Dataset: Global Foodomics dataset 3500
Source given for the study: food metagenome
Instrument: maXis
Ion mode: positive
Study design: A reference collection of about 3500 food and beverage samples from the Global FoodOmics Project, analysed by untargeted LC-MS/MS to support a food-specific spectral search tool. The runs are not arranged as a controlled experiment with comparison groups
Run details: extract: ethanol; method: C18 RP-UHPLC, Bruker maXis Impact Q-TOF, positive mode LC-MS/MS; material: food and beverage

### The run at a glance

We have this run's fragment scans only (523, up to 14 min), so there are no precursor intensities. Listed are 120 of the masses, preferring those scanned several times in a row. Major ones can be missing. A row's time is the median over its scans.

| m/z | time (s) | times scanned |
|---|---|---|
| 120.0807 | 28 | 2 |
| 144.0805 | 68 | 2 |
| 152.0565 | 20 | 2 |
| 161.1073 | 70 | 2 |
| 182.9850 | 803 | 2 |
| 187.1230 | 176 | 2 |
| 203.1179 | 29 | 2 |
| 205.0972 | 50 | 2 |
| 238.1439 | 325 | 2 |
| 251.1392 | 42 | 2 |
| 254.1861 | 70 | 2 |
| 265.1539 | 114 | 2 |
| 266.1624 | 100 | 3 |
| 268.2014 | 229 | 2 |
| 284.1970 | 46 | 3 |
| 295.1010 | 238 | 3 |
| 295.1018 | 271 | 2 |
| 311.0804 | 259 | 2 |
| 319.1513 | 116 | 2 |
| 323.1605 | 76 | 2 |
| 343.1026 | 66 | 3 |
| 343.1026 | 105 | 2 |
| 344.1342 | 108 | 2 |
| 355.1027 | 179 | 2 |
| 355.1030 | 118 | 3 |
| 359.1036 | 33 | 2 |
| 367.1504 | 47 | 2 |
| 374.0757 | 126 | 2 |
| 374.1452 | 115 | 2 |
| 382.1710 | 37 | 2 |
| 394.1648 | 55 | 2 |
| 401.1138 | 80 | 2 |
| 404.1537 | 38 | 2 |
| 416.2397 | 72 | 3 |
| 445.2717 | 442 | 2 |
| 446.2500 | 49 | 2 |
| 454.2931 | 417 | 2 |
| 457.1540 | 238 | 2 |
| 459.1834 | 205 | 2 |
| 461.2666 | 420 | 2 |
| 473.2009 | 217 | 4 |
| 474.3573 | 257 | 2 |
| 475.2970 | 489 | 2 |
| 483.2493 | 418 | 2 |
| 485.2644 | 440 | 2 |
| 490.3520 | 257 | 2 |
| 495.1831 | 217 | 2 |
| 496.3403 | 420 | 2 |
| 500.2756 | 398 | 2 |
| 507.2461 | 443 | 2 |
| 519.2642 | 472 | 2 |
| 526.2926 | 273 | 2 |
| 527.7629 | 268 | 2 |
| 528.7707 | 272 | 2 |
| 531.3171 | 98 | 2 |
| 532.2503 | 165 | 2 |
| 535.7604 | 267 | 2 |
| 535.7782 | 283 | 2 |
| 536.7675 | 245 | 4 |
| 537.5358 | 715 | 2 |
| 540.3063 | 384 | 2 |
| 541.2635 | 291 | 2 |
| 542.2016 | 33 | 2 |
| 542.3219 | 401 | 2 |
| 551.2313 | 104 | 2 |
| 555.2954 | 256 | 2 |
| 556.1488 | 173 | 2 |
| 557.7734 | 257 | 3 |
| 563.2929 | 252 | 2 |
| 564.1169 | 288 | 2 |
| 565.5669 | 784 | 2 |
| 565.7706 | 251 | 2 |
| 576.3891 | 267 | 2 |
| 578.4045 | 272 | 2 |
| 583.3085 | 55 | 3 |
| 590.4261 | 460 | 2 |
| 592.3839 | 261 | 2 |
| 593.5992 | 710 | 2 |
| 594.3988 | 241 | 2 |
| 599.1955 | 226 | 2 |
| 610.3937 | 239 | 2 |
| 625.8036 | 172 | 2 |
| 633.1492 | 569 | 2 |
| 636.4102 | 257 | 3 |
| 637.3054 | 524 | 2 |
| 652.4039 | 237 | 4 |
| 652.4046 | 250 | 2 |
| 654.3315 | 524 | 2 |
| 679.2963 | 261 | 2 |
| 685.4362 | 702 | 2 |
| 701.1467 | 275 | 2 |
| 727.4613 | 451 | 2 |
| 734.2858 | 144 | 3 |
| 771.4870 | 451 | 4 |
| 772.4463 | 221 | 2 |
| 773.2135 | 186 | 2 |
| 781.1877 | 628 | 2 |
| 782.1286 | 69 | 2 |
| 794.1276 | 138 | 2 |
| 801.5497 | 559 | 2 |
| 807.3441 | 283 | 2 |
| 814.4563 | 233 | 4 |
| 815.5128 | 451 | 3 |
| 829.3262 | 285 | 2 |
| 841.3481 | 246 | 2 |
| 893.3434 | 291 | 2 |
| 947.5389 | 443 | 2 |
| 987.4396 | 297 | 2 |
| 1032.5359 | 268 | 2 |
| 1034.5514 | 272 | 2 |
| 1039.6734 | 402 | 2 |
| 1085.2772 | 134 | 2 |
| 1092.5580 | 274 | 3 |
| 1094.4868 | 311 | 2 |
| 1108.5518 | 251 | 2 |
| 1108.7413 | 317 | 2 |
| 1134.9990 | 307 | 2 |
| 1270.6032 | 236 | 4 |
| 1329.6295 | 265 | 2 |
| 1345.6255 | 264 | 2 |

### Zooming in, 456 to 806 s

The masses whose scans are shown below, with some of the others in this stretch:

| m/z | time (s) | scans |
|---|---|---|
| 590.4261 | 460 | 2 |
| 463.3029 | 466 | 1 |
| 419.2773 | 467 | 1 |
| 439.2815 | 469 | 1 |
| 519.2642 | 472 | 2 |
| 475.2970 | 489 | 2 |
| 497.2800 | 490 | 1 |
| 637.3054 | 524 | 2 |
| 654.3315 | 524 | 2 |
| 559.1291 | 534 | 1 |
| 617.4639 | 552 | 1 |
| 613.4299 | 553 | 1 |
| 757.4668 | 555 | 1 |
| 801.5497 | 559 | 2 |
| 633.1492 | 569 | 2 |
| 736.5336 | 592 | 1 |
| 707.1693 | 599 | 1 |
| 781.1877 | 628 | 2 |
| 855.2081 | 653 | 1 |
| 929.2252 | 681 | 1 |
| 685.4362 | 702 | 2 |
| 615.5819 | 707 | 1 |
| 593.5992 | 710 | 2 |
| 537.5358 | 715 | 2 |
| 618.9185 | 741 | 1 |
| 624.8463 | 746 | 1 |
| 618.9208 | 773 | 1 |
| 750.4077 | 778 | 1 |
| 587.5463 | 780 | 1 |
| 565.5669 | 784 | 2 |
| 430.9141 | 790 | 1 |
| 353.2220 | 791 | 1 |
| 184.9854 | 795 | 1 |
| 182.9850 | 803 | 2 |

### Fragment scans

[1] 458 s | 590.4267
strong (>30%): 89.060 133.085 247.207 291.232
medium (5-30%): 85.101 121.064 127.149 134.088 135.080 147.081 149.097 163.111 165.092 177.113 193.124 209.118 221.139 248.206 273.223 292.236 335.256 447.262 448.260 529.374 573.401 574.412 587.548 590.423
The ion is C31H60NO9+.
Annotated peaks:
  590.423: C31H60NO9+ precursor
  573.401: C31H57O9+
  529.374: C29H53O8+
  291.232: C19H31O2+
  209.118: C12H17O3+
  163.111: C11H15O+
  149.097: C10H13O+
  147.081: C10H11O+
  135.080: C9H11O+
  127.149: C9H19+
  121.064: C8H9O+
  85.101: C6H13+

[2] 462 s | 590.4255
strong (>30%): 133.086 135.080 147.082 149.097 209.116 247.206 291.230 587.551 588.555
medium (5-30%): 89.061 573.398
Tentatively CCCCCCCCCc1ccc(OCCOCCOCCOCCOCCOCCOCCOCCO)cc1 (C31H56O9, [M+NH4]+).
Annotated peaks:
  573.398: C31H57O9+
  291.230: C19H31O2+
  247.206: C17H27O+
  209.116: C12H17O3+
  135.080: C9H11O+
Candidates for C31H56O9 [M+NH4]+, with the chance of each:
  CCCCCCCCCc1ccc(OCCOCCOCCOCCOCCOCCOCCOCCO)cc1, p=0.67
  not listed, p=0.33

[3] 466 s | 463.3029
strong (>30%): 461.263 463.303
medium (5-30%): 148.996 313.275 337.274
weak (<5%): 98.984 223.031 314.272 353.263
Best ion formula, uncertain: C27H43O6+. This scan alone may not settle the call.

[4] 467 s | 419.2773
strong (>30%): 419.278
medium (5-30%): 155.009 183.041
The ion is C23H40NaO5+. This scan alone may not settle the call.

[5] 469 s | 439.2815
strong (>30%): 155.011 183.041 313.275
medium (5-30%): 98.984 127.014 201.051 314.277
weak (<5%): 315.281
Tentatively CCCCCCCCCCCCCCCC(=O)OCC(O)COP(=O)(O)OCC or a related isomer (C21H43O7P, [M+H]+). Class: Glycerophospholipids.
Annotated peaks:
  313.275: C19H37O3+
  201.051: C5H14O6P+
  183.041: C5H12O5P+
  155.011: C3H8O5P+
  127.014: C2H8O4P+
  98.984: H4O4P+

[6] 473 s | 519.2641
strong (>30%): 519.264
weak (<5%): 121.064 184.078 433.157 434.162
The ion is C34H35N2O3+. This scan alone may not settle the call.

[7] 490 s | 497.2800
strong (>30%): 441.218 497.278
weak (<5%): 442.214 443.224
C28H43NaO4P+; most likely C28H43O4P as [M+Na]+. No structure assigned. This ion alone may not settle the call.
Annotated peaks:
  497.278: C28H43NaO4P+ precursor
  441.218: C24H35NaO4P+

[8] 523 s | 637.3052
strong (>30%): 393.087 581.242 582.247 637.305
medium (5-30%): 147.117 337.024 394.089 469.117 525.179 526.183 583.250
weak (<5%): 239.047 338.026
Best ion formula, uncertain: C33H51O8P2+.
Annotated peaks:
  637.305: C33H51O8P2+ precursor
  581.242: C29H43O8P2+
  525.179: C25H35O8P2+
  469.117: C21H27O8P2+
  393.087: C15H23O8P2+
  147.117: C11H15+
Candidates for C33H50O8P2 [M+H]+, with the chance of each:
  CC(C)(C)c1ccc(OP2(=O)OCC3(CO2)COP(=O)(Oc2ccc(C(C)(C)C)cc2C(C)(C)C)OC3)c(C(C)(C)C)c1, p=0.47
  not listed, p=0.53

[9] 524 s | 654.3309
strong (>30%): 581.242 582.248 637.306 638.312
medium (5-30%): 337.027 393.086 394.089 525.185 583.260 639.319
Best ion formula, uncertain: C33H54NO8P2+. This spectrum alone may not be enough to confirm it.
Annotated peaks:
  638.312: C33H52O8P2+•
  637.306: C33H51O8P2+
  581.242: C29H43O8P2+
  393.086: C15H23O8P2+
Candidates for C33H50O8P2 [M+NH4]+, with the chance of each:
  CC(C)(C)c1ccc(OP2(=O)OCC3(CO2)COP(=O)(Oc2ccc(C(C)(C)C)cc2C(C)(C)C)OC3)c(C(C)(C)C)c1, p=0.30
  not listed, p=0.70

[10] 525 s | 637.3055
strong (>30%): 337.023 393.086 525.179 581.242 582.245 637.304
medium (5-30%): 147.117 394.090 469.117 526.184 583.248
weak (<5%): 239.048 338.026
Best ion formula, uncertain: C33H51O8P2+.
Annotated peaks:
  637.304: C33H51O8P2+ precursor
  581.242: C29H43O8P2+
  525.179: C25H35O8P2+
  469.117: C21H27O8P2+
  393.086: C15H23O8P2+
  147.117: C11H15+
Candidates for C33H50O8P2 [M+H]+, with the chance of each:
  CC(C)(C)c1ccc(OP2(=O)OCC3(CO2)COP(=O)(Oc2ccc(C(C)(C)C)cc2C(C)(C)C)OC3)c(C(C)(C)C)c1, p=0.47
  not listed, p=0.53

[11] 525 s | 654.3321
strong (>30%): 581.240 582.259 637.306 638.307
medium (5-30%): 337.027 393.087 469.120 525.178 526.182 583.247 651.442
Best ion formula, uncertain: C33H54NO8P2+. This spectrum alone may not be enough to confirm it.
Annotated peaks:
  637.306: C33H51O8P2+
  581.240: C29H43O8P2+
  525.178: C25H35O8P2+
  469.120: C21H27O8P2+
  393.087: C15H23O8P2+
Candidates for C33H50O8P2 [M+NH4]+, with the chance of each:
  CC(C)(C)c1ccc(OP2(=O)OCC3(CO2)COP(=O)(Oc2ccc(C(C)(C)C)cc2C(C)(C)C)OC3)c(C(C)(C)C)c1, p=0.30
  not listed, p=0.70

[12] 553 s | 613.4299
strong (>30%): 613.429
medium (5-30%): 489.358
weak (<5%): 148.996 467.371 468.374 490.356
C32H62NaO9+; most likely C32H62O9 as [M+Na]+. No structure assigned. This ion alone may not settle the call.
Annotated peaks:
  613.429: C32H62NaO9+ precursor
  489.358: C30H49O5+
  467.371: C26H52NaO5+

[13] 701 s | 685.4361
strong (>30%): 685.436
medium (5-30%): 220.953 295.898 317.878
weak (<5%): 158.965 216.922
The ion is C42H63NaO4P+. This ion alone may not settle the call.

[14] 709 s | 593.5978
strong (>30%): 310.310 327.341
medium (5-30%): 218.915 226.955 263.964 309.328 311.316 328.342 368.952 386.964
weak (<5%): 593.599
[M+H]+ of C38H76N2O2; probably CCCCCCCCCCCCCCCCCC(=O)NCCNC(=O)CCCCCCCCCCCCCCCCC or a near isomer. Class: Fatty Acyls.
Annotated peaks:
  593.599: C38H77N2O2+ precursor
  310.310: C20H40NO+

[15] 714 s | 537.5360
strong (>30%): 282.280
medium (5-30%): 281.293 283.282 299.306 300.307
Tentatively N-[2-(hexadecanoylamino)ethyl]hexadecanamide, CCCCCCCCCCCCCCCC(=O)NCCNC(=O)CCCCCCCCCCCCCCC or a related isomer (C34H68N2O2, [M+H]+).
Annotated peaks:
  299.306: C18H39N2O+
  282.280: C18H36NO+
  281.293: C18H37N2+

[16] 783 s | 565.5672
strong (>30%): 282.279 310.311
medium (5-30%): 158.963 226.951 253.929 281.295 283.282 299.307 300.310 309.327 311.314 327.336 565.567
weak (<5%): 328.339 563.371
Tentatively N-[2-(hexadecanoylamino)ethyl]octadecanamide, CCCCCCCCCCCCCCCCCC(=O)NCCNC(=O)CCCCCCCCCCCCCCC or a related isomer (C36H72N2O2, [M+H]+).
Annotated peaks:
  565.567: C36H73N2O2+ precursor
  327.336: C20H43N2O+
  310.311: C20H40NO+
  309.327: C20H41N2+
  299.307: C18H39N2O+
  282.279: C18H36NO+
  281.295: C18H37N2+

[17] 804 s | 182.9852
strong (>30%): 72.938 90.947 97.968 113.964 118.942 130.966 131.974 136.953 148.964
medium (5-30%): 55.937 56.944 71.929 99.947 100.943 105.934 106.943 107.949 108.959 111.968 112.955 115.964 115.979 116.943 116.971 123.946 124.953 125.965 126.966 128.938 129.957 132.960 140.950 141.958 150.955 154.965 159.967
Likely inorganic or metal-containing ion.

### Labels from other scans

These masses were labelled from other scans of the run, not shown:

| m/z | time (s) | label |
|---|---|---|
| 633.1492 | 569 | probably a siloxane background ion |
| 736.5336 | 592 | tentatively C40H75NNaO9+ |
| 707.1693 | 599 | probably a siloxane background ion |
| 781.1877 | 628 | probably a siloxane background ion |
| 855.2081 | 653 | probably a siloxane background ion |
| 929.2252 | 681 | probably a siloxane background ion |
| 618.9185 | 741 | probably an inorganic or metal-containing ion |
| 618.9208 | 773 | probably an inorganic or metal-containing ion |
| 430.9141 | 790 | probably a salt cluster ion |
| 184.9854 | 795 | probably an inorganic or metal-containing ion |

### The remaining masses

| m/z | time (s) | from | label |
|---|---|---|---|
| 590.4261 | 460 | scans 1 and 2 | tentatively CCCCCCCCCc1ccc(OCCOCCOCCOCCOCCOCCOCCOCCO)cc1, C31H56O9 [M+NH4]+, usually a lab contaminant |
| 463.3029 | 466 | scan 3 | tentatively C27H43O6+ |
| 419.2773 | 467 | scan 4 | probably C23H40NaO5+ |
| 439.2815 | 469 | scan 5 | tentatively CCCCCCCCCCCCCCCC(=O)OCC(O)COP(=O)(O)OCC or an isomer, C21H43O7P [M+H]+ |
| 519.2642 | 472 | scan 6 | probably C34H35N2O3+ |
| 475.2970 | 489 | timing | probably [M+H]+ of the molecule that gives 497.2800 (C28H43O4P) |
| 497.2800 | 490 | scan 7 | probably C28H43O4P [M+Na]+ |
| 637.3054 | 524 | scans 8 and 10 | tentatively C33H51O8P2+ |
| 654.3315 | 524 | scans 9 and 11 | tentatively C33H54NO8P2+ |
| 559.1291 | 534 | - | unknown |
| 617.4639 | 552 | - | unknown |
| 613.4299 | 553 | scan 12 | probably C32H62O9 [M+Na]+ |
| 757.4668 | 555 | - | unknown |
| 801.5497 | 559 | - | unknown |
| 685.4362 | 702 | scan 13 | probably C42H63NaO4P+ |
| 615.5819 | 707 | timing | probably [M+Na]+ of the molecule that gives 593.5992 (C38H76N2O2), usually a lab contaminant |
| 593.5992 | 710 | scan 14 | likely CCCCCCCCCCCCCCCCCC(=O)NCCNC(=O)CCCCCCCCCCCCCCCCC or an isomer, C38H76N2O2 [M+H]+, usually a lab contaminant |
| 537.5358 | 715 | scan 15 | tentatively N-[2-(hexadecanoylamino)ethyl]hexadecanamide or an isomer, C34H68N2O2 [M+H]+, usually a lab contaminant |
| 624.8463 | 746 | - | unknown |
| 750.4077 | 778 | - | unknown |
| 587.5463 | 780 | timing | probably [M+Na]+ of the molecule that gives 565.5669 (tentatively N-[2-(hexadecanoylamino)ethyl]octadecanamide or an isomer), usually a lab contaminant |
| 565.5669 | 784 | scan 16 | tentatively N-[2-(hexadecanoylamino)ethyl]octadecanamide or an isomer, C36H72N2O2 [M+H]+, usually a lab contaminant |
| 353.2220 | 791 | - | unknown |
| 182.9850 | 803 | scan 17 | probably an inorganic or metal-containing ion |

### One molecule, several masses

- At 490 s, 2 masses probably come from one molecule, C28H43O4P: 497.2800 [M+Na]+ and 475.2970 [M+H]+.
- At 710 s, 2 masses probably come from one molecule, likely CCCCCCCCCCCCCCCCCC(=O)NCCNC(=O)CCCCCCCCCCCCCCCCC or an isomer (C38H76N2O2), usually a lab contaminant: 593.5992 [M+H]+ and 615.5819 [M+Na]+.
- At 784 s, 2 masses probably come from one molecule, tentatively N-[2-(hexadecanoylamino)ethyl]octadecanamide or an isomer (C36H72N2O2), usually a lab contaminant: 565.5669 [M+H]+ and 587.5463 [M+Na]+.